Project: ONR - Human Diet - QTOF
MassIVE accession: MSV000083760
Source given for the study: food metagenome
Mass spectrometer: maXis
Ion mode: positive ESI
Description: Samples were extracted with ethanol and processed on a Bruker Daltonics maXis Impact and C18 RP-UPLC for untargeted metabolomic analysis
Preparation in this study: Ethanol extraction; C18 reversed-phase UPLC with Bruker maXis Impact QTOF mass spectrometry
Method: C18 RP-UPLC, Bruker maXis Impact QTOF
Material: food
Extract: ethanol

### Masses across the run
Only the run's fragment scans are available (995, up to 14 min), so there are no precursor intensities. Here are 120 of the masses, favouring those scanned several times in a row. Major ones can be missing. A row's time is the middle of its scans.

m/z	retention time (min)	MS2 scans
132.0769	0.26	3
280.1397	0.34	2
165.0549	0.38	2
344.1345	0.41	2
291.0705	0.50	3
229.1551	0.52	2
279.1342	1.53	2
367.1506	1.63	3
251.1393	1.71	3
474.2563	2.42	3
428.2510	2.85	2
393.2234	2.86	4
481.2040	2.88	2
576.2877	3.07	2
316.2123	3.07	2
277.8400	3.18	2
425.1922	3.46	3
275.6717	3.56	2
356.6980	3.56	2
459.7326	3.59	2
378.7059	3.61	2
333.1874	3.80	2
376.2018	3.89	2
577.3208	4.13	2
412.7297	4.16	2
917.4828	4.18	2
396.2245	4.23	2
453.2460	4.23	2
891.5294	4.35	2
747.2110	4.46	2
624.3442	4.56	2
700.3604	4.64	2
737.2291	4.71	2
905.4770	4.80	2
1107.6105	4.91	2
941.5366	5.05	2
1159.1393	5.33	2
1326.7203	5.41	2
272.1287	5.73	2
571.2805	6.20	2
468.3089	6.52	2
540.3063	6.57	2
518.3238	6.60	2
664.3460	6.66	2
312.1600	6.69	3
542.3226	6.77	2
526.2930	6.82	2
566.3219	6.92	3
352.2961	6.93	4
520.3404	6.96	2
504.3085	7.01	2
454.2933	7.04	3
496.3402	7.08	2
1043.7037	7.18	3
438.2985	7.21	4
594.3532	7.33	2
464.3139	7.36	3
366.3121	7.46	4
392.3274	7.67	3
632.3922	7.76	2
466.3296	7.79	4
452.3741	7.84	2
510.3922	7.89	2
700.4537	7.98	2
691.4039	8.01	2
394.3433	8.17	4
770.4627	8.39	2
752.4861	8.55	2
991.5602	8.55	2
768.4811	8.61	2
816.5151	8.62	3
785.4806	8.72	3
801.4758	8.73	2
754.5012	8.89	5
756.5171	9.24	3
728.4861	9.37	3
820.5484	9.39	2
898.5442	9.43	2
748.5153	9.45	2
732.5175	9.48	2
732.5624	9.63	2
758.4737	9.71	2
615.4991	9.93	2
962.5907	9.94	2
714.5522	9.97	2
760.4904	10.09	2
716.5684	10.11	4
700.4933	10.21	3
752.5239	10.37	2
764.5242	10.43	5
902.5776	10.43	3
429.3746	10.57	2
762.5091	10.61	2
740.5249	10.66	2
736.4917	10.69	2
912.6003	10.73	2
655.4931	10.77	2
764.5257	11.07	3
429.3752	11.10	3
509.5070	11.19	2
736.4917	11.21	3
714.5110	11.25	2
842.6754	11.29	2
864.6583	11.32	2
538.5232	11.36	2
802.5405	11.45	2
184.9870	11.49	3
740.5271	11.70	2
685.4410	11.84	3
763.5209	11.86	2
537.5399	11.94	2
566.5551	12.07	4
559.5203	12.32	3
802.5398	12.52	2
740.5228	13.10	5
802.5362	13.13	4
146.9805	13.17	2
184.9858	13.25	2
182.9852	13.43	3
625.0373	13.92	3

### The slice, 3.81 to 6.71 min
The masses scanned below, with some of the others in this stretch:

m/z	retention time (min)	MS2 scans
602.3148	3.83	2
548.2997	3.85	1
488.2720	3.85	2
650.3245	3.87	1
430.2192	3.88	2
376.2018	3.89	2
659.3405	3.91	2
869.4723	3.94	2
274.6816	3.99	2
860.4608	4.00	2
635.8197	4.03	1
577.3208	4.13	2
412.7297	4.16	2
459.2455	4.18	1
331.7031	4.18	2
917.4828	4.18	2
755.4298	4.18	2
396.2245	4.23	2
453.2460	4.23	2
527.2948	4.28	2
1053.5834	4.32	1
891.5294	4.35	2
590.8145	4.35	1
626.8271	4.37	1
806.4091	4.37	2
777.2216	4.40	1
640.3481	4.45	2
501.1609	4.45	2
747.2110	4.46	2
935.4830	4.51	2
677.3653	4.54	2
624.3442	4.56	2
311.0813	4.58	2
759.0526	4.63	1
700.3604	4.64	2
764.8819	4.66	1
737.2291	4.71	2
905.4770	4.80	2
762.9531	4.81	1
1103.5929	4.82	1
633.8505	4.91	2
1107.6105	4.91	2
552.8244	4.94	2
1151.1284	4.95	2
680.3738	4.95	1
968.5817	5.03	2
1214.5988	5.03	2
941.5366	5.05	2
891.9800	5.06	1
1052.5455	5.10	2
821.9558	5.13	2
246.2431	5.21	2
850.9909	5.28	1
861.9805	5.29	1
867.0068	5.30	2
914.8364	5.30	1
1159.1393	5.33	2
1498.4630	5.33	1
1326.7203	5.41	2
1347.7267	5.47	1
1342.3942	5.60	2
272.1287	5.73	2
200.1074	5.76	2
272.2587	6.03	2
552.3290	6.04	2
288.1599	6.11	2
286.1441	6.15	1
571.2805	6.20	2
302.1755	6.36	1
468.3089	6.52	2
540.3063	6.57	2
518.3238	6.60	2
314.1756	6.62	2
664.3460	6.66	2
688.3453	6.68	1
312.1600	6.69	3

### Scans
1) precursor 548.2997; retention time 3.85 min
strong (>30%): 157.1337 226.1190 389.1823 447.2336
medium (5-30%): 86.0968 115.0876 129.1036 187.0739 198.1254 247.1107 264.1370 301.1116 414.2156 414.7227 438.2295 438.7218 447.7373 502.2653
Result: By mass alone: 157.1337 C8H17N2O+, 115.0876 C5H11N2O+, 86.0968 C5H12N+. Commonly read as 86.0968 (leucine or isoleucine immonium), though other structures fit. No confident formula. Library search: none.

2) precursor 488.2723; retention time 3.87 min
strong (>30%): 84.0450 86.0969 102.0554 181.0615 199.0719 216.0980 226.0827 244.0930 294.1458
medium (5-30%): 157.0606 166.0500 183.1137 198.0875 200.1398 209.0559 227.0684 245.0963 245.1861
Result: Likely formula C21H37N5O8 ([M+H]+, ion C21H38N5O8+). (p = 1.00).
Annotated peaks:
- 294.1458 C14H20N3O4+
- 245.1861 C12H25N2O3+
- 244.0930 C9H14N3O5+
- 226.0827 C9H12N3O4+
- 216.0980 C8H14N3O4+
- 209.0559 C9H9N2O4+
- 200.1398 C9H18N3O2+
- 199.0719 C8H11N2O4+
- 198.0875 C8H12N3O3+
- 183.1137 C9H15N2O2+
- 181.0615 C8H9N2O3+
- 166.0500 C8H8NO3+
- 157.0606 C6H9N2O3+
- 102.0554 C4H8NO2+
- 86.0969 C5H12N+
- 84.0450 C4H6NO+
Chance of each structure for C21H37N5O8 [M+H]+:
- 0.06 CC(C)CC(NC(=O)C(CC(C)C)NC(=O)C(CC(N)=O)NC(=O)C(N)CCC(=O)O)C(=O)O (in silico)
- 0.05 CCC(C)C(NC(=O)C(CC(N)=O)NC(=O)C(N)CCC(=O)O)C(=O)NC(CC(C)C)C(=O)O (in silico)
- 0.03 CCC(C)C(NC(=O)C(CC(C)C)NC(=O)C(CC(N)=O)NC(=O)C(N)CCC(=O)O)C(=O)O (in silico)
- 0.86 not listed

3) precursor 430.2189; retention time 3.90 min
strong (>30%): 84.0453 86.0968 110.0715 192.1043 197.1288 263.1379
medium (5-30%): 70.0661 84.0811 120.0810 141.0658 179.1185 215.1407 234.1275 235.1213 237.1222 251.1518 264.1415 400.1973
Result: By mass alone: 141.0658 C6H9N2O2+, 120.0810 C8H10N+, 110.0715 C5H8N3+, 86.0968 C5H12N+, 84.0811 C5H10N+, 84.0453 C4H6NO+. Commonly read as 120.0810 (phenylalanine immonium), 110.0715 (histidine immonium), 86.0968 (leucine or isoleucine immonium), though other structures fit. No confident formula. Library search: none.

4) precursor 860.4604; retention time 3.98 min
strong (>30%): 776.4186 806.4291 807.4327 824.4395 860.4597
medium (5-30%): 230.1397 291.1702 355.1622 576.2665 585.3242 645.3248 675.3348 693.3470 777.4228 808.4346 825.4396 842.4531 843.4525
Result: Losses from the precursor: H2O to 842.4531, 2 H2O to 824.4395, 3 H2O to 806.4291. No confident formula. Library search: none.

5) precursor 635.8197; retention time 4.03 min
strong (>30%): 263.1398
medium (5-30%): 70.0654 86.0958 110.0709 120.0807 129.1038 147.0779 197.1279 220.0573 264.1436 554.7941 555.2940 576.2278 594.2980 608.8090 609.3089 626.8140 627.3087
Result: Losses from the precursor: HCN to 608.8090. By mass alone: 120.0807 C8H10N+, 110.0709 C5H8N3+, 70.0654 C4H8N+. No confident formula. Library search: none.

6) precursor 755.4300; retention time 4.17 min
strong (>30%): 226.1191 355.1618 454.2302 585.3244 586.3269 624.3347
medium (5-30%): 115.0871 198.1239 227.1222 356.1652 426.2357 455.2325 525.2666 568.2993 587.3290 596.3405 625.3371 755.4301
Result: Likely formula C34H58N8O11 ([M+H]+, ion C34H59N8O11+). (p = 0.91).
Annotated peaks:
- 755.4301 C34H59N8O11+ precursor
- 624.3347 C28H46N7O9+
- 596.3405 C27H46N7O8+
- 585.3244 C26H45N6O9+
- 568.2993 C26H42N5O9+
- 525.2666 C23H37N6O8+
- 226.1191 C10H16N3O3+
- 198.1239 C9H16N3O2+
- 115.0871 C5H11N2O+

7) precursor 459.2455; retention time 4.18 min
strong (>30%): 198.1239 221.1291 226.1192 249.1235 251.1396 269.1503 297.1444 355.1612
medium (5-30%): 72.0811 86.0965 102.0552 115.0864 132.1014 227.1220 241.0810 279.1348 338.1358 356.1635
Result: By mass alone: 115.0864 C5H11N2O+, 102.0552 C4H8NO2+, 86.0965 C5H12N+, 72.0811 C4H10N+. Commonly read as 86.0965 (leucine or isoleucine immonium), though other structures fit. Ranked ion formulas (unconfirmed): C20H35N4O8+ 0.13. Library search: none.

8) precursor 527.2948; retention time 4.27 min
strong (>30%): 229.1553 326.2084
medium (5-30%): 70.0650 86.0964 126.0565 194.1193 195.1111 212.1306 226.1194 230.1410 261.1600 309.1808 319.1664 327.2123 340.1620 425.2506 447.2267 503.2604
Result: By mass alone: 86.0964 C5H12N+, 70.0650 C4H8N+. Commonly read as 70.0650 (proline immonium), though other structures fit. No confident formula. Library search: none.

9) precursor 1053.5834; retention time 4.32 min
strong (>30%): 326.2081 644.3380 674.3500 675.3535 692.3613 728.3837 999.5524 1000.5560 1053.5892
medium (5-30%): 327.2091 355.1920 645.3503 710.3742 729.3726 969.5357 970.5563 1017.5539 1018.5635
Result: Losses from the precursor: 3 H2O to 999.5524. No confident formula. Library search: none.

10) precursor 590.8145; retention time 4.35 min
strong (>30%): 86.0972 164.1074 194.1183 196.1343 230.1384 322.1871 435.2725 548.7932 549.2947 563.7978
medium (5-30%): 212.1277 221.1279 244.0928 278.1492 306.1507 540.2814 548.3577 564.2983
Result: By mass alone: 164.1074 C10H14NO+, 86.0972 C5H12N+. Commonly read as 86.0972 (leucine or isoleucine immonium), though other structures fit. No confident formula. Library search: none.

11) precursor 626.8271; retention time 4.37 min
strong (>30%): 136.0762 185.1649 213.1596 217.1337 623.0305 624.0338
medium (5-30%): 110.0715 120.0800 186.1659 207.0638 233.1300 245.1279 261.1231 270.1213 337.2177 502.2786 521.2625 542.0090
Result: By mass alone: 136.0762 C8H10NO+, 110.0715 C5H8N3+. Commonly read as 136.0762 (tyrosine immonium), though other structures fit. No confident formula. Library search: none.

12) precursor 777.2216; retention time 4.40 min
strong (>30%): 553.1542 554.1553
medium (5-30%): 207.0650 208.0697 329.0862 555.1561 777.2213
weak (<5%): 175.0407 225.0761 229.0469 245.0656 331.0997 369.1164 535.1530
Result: Likely formula C34H42O19 ([M+Na]+, ion C34H42NaO19+). (p = 1.00).
Annotated peaks:
- 777.2213 C34H42NaO19+ precursor
- 229.0469 C11H10NaO4+
- 207.0650 C11H11O4+
Chance of each structure for C34H42O19 [M+Na]+:
- 0.21 1,2-Disinapoylgentiobiose, COc1cc(C=CC(=O)OC2OC(COC3OC(CO)C(O)C(O)C3O)C(O)C(O)C2OC(=O)C=Cc2cc(OC)c(O)c(OC)c2)cc(OC)c1O
- 0.07 Sibiricose A4, COc1cc(C=CC(=O)OC2C(CO)OC(OC3(CO)OC(CO)C(O)C3OC(=O)C=Cc3cc(OC)c(O)c(OC)c3)C(O)C2O)cc(OC)c1O
- 0.06 COc1cc(C=CC(=O)OCC2OC(OCC3OC(OC(=O)C=Cc4cc(OC)c(O)c(OC)c4)C(O)C(O)C3O)C(O)C(O)C2O)cc(OC)c1O
- 0.04 COc1cc(C=CC(=O)OC2OC(COC3OC(CO)C(O)C(O)C3O)C(OC(=O)C=Cc3cc(OC)c(O)c(OC)c3)C(O)C2O)cc(OC)c1O
- 0.04 3',6-Disinapoylsucrose, COc1cc(C=CC(=O)OCC2OC(OC3(CO)OC(CO)C(O)C3OC(=O)C=Cc3cc(OC)c(O)c(OC)c3)C(O)C(O)C2O)cc(OC)c1O
- 0.58 not listed

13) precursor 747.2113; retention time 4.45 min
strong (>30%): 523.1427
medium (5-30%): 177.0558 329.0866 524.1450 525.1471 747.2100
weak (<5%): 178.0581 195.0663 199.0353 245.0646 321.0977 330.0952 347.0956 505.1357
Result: Likely formula C33H40O18 ([M+Na]+, ion C33H40NaO18+). (p = 0.99). Class: Cinnamic acids and derivatives.
Annotated peaks:
- 747.2100 C33H40NaO18+ precursor
- 523.1427 C22H28NaO13+
- 195.0663 C10H11O4+
- 177.0558 C10H9O3+
Chance of each structure for C33H40O18 [M+Na]+:
- 0.14 2-Feruloyl-1-sinapoylgentiobiose, COc1cc(C=CC(=O)OC2C(OC(=O)C=Cc3cc(OC)c(O)c(OC)c3)OC(COC3OC(CO)C(O)C(O)C3O)C(O)C2O)ccc1O
- 0.86 not listed

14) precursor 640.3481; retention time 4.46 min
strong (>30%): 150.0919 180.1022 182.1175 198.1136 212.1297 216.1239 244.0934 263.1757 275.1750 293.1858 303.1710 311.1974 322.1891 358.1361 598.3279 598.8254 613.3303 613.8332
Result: By mass alone: 150.0919 C9H12NO+. No confident formula. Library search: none.

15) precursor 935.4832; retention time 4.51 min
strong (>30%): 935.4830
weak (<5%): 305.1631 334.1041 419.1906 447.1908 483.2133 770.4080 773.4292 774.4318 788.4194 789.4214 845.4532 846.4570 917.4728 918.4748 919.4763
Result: Losses from the precursor: H2O to 917.4728, C6H10O5 to 773.4292. No confident formula. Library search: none.

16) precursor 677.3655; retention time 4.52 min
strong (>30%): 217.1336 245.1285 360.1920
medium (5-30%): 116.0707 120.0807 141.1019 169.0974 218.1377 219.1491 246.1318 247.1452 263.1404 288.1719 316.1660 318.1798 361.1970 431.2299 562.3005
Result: [M+H]+ of C36H48N6O7; probably CC(NC(=O)C(NC(=O)C(N)Cc1ccccc1)C(C)C)C(=O)N1CCCC1C(=O)NC(Cc1ccccc1)C(=O)N1CCCC1C(=O)O or a near isomer. (p = 0.76).
Annotated peaks:
- 431.2299 C22H31N4O5+
- 360.1920 C19H26N3O4+
- 316.1660 C17H22N3O3+
- 288.1719 C16H22N3O2+
- 263.1404 C14H19N2O3+
- 247.1452 C14H19N2O2+
- 245.1285 C14H17N2O2+
- 219.1491 C13H19N2O+
- 217.1336 C13H17N2O+
- 169.0974 C8H13N2O2+
- 141.1019 C7H13N2O+
- 120.0807 C8H10N+
- 116.0707 C5H10NO2+

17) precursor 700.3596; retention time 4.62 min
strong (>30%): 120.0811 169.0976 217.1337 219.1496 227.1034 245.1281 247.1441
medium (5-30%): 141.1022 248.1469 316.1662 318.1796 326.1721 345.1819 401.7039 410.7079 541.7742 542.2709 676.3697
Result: By mass alone: 169.0976 C8H13N2O2+, 120.0811 C8H10N+. Commonly read as 120.0811 (phenylalanine immonium), though other structures fit. No confident formula. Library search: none.

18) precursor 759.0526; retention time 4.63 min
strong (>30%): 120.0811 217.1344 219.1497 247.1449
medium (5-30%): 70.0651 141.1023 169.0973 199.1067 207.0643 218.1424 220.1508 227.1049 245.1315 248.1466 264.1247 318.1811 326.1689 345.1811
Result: By mass alone: 120.0811 C8H10N+, 70.0651 C4H8N+. Commonly read as 120.0811 (phenylalanine immonium), though other structures fit. No confident formula. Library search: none.

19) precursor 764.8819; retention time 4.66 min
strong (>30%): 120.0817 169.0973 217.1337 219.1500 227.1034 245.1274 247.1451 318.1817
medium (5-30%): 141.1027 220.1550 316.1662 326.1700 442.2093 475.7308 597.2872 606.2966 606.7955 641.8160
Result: By mass alone: 141.1027 C7H13N2O+, 120.0817 C8H10N+. Commonly read as 120.0817 (phenylalanine immonium), though other structures fit. No confident formula. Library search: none.

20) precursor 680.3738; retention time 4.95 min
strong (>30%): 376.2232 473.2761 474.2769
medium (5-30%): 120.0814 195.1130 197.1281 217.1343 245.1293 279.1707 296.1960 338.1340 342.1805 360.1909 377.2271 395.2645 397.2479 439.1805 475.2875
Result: By mass alone: 120.0814 C8H10N+. Commonly read as 120.0814 (phenylalanine immonium), though other structures fit. No confident formula. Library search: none.

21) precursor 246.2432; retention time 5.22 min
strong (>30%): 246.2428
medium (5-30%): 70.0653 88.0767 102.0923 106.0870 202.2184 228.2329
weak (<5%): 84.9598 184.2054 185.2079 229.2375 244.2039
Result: Composition C14H32NO2+; not identified further. (p = 1.00).
Annotated peaks:
- 246.2428 C14H32NO2+ precursor
- 228.2329 C14H30NO+ (loss of H2O)

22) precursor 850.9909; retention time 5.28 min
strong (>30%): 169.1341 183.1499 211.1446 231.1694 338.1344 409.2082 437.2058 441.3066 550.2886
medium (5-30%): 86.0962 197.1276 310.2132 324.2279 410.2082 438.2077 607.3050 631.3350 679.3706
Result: By mass alone: 169.1341 C9H17N2O+, 86.0962 C5H12N+. Commonly read as 86.0962 (leucine or isoleucine immonium), though other structures fit. No confident formula. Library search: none.

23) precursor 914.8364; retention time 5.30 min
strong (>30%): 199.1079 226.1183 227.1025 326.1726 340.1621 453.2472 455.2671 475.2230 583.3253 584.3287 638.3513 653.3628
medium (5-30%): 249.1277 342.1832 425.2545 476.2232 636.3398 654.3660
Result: No confident formula. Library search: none.

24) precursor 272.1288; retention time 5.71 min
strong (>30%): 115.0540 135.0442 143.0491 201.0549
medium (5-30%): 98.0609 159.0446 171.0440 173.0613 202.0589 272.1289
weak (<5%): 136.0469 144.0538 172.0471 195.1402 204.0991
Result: Neutral formula C16H17NO3 ([M+H]+); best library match Piperyline, SMILES O=C(C=CC=Cc1ccc2c(c1)OCO2)N1CCCC1.
Annotated peaks:
- 272.1289 C16H18NO3+ precursor
- 201.0549 C12H9O3+ from *C(=O)C=CC=Cc1ccc2c(c1)OCO2
- 171.0440 C11H7O2+
- 159.0446 C10H7O2+
- 143.0491 C10H7O+
- 135.0442 C8H7O2+
- 115.0540 C9H7+
- 98.0609 C5H8NO+ from *C(=O)N1CCCC1

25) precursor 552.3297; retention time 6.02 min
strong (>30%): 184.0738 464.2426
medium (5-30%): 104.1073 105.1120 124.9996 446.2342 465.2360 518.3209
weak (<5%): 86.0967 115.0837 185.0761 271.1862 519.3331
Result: Likely formula C26H50NO9P ([M+H]+, ion C26H51NO9P+). (p = 0.98).
Annotated peaks:
- 464.2426 C21H39NO8P+ (loss of C5H12O)
- 184.0738 C5H15NO4P+
- 124.9996 C2H6O4P+
- 104.1073 C5H14NO+
- 86.0967 C5H12N+

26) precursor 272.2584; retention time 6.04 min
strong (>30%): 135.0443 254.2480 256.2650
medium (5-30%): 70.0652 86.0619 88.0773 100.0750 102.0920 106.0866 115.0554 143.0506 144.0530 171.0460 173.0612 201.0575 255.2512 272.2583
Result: Composition C16H34NO2+; not identified further. (p = 0.99).
Annotated peaks:
- 272.2583 C16H34NO2+ precursor
- 254.2480 C16H32NO+ (loss of H2O)
- 106.0866 C4H12NO2+
- 102.0920 C5H12NO+
- 100.0750 C5H10NO+
- 70.0652 C4H8N+

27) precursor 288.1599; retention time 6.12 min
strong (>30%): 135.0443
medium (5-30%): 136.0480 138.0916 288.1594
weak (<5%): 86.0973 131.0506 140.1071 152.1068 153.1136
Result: C17H21NO3, seen as [M+H]+. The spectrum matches Piperanine, O=C(C=CCCc1ccc2c(c1)OCO2)N1CCCCC1 (MSI level 2).
Annotated peaks:
- 288.1594 C17H22NO3+ precursor
- 152.1068 C9H14NO+ from *CC=CC(=O)N1CCCCC1
- 140.1071 C8H14NO+ from *C=CC(=O)N1CCCCC1
- 138.0916 C8H12NO+ from *C=CC(=O)N1CCCCC1
- 135.0443 C8H7O2+ methylenedioxybenzyl or methoxybenzoyl

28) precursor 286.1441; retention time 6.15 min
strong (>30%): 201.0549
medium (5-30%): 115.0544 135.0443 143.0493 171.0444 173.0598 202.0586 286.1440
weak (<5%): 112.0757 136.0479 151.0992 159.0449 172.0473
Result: Putatively Piperine (C17H19NO3, [M+H]+): c1cc(C=CC=CC(=O)N2CCCCC2)cc2c1OCO2.
Annotated peaks:
- 286.1440 C17H20NO3+ precursor
- 201.0549 C12H9O3+ from *C(=O)C=CC=Cc1ccc2c(c1)OCO2
- 173.0598 C11H9O2+ from *C=CC=Cc1ccc2c(c1)OCO2
- 171.0444 C11H7O2+
- 159.0449 C10H7O2+
- 143.0493 C10H7O+
- 135.0443 C8H7O2+
- 115.0544 C9H7+
- 112.0757 C6H10NO+ from *C(=O)N1CCCCC1

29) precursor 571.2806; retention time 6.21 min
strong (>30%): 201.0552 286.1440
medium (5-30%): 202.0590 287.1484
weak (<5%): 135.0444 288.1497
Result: Elutes with scan 28, and the two masses fit one molecule, C17H19NO3, as [M+H]+ there and [2M+H]+ here. So this ion is probably C34H39N2O6+.
Annotated peaks:
- 286.1440 C17H20NO3+
- 201.0552 C12H9O3+

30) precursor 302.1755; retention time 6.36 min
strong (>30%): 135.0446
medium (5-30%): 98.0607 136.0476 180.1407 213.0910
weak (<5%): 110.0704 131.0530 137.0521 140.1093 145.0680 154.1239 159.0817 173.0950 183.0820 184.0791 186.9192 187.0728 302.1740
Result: Composition C18H24NO3+; not identified further. A better scan would help confirm this. (p = 0.92).
Annotated peaks:
- 302.1740 C18H24NO3+ precursor
- 213.0910 C14H13O2+ (loss of C4H11NO)
- 154.1239 C9H16NO+
- 135.0446 C8H7O2+
- 98.0607 C5H8NO+

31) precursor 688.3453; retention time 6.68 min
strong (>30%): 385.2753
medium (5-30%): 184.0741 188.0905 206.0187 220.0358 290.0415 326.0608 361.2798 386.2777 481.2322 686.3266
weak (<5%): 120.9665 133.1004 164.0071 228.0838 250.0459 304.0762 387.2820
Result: Best ion formula, uncertain: C33H55NO12P+. A better scan would help confirm this. (p = 0.73).
Annotated peaks:
- 385.2753 C25H37O3+
- 184.0741 C5H15NO4P+
Chance of each structure for C33H54NO12P [M+H]+:
- 0.24 CCC=CCC=CCC=CCC=CCC=CCC=CCCC(=O)OC(CO)COP(=O)(O)OCCNCC1(O)OCC(O)C(O)C1O
- 0.21 CCC=CCC=CCC=CCC=CCC=CCC=CCCC(=O)OCC(O)COP(=O)(O)OCCNCC1(O)OCC(O)C(O)C1O
- 0.55 not listed

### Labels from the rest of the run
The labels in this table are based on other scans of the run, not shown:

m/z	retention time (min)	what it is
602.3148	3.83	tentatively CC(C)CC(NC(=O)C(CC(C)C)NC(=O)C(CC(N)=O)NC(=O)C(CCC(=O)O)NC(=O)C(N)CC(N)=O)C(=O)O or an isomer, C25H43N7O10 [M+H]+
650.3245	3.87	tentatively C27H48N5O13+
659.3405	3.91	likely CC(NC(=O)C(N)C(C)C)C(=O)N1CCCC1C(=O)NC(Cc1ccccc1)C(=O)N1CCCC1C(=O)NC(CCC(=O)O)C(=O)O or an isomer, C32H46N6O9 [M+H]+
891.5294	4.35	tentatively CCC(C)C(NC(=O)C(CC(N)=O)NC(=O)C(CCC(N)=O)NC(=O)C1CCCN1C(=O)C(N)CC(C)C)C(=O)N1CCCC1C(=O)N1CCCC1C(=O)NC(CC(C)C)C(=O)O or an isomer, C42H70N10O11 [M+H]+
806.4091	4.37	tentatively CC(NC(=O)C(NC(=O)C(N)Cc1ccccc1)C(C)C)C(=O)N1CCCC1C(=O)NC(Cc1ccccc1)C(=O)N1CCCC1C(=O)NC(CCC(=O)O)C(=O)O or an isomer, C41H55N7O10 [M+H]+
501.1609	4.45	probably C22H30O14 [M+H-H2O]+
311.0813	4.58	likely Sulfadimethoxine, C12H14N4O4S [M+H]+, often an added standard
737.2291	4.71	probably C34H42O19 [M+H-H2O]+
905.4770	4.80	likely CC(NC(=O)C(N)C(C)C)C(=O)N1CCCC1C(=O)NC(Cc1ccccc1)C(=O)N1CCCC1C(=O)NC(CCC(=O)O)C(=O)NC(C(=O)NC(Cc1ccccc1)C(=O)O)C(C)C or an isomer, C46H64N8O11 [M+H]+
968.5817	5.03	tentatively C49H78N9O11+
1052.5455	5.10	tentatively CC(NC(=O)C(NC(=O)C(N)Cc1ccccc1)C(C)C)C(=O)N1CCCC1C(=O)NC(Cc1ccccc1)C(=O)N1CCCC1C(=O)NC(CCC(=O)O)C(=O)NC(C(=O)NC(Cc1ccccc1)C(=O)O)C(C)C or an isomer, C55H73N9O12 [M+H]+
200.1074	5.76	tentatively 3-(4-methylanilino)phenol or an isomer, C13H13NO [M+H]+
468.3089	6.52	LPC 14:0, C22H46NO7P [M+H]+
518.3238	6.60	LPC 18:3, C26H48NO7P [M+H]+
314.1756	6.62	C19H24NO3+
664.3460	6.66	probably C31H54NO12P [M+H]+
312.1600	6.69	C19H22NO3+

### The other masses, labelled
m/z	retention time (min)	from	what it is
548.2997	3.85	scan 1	unknown
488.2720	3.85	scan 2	probably C21H37N5O8 [M+H]+
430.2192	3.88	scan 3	unknown
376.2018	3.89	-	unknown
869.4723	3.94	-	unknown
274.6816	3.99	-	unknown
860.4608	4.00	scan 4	unknown
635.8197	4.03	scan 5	unknown
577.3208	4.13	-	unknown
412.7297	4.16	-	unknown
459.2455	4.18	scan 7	unknown
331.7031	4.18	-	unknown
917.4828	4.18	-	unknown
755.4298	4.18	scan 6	probably C34H58N8O11 [M+H]+
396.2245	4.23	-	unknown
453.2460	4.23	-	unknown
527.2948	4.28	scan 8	unknown
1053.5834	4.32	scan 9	unknown
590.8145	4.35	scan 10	unknown
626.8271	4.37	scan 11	unknown
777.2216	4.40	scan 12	probably C34H42O19 [M+Na]+
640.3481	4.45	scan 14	unknown
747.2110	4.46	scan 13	probably C33H40O18 [M+Na]+
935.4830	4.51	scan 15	unknown
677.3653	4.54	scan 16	likely CC(NC(=O)C(NC(=O)C(N)Cc1ccccc1)C(C)C)C(=O)N1CCCC1C(=O)NC(Cc1ccccc1)C(=O)N1CCCC1C(=O)O or an isomer, C36H48N6O7 [M+H]+
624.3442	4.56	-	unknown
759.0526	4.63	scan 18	unknown
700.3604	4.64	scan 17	unknown
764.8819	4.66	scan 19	unknown
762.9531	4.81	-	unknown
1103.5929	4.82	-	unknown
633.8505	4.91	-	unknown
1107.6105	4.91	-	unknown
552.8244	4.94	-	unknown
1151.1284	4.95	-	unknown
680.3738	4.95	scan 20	unknown
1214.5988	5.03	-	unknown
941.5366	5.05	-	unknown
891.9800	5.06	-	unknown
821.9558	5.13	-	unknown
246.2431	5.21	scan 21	C14H32NO2+
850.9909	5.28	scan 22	unknown
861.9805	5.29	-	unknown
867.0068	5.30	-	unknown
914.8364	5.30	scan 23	unknown
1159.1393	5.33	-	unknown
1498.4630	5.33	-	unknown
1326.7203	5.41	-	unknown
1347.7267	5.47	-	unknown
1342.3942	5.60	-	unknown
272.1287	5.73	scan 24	putatively Piperyline, C16H17NO3 [M+H]+
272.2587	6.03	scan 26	C16H34NO2+
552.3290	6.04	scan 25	probably C26H50NO9P [M+H]+
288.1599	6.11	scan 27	putatively Piperanine, C17H21NO3 [M+H]+
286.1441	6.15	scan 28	putatively Piperine, C17H19NO3 [M+H]+
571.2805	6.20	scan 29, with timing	probably [2M+H]+ of the molecule that gives 286.1441 (putatively Piperine)
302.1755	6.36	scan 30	probably C18H24NO3+
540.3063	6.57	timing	probably [M+Na]+ of the molecule that gives 518.3238 (LPC 18:3)
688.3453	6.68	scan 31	tentatively C33H55NO12P+

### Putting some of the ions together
- At 6.15 min, 2 masses probably come from one molecule, putatively Piperine (C17H19NO3): 286.1441 [M+H]+ and 571.2805 [2M+H]+.
- At 6.60 min, 2 masses probably come from one molecule, LPC 18:3 (C26H48NO7P): 518.3238 [M+H]+ and 540.3063 [M+Na]+.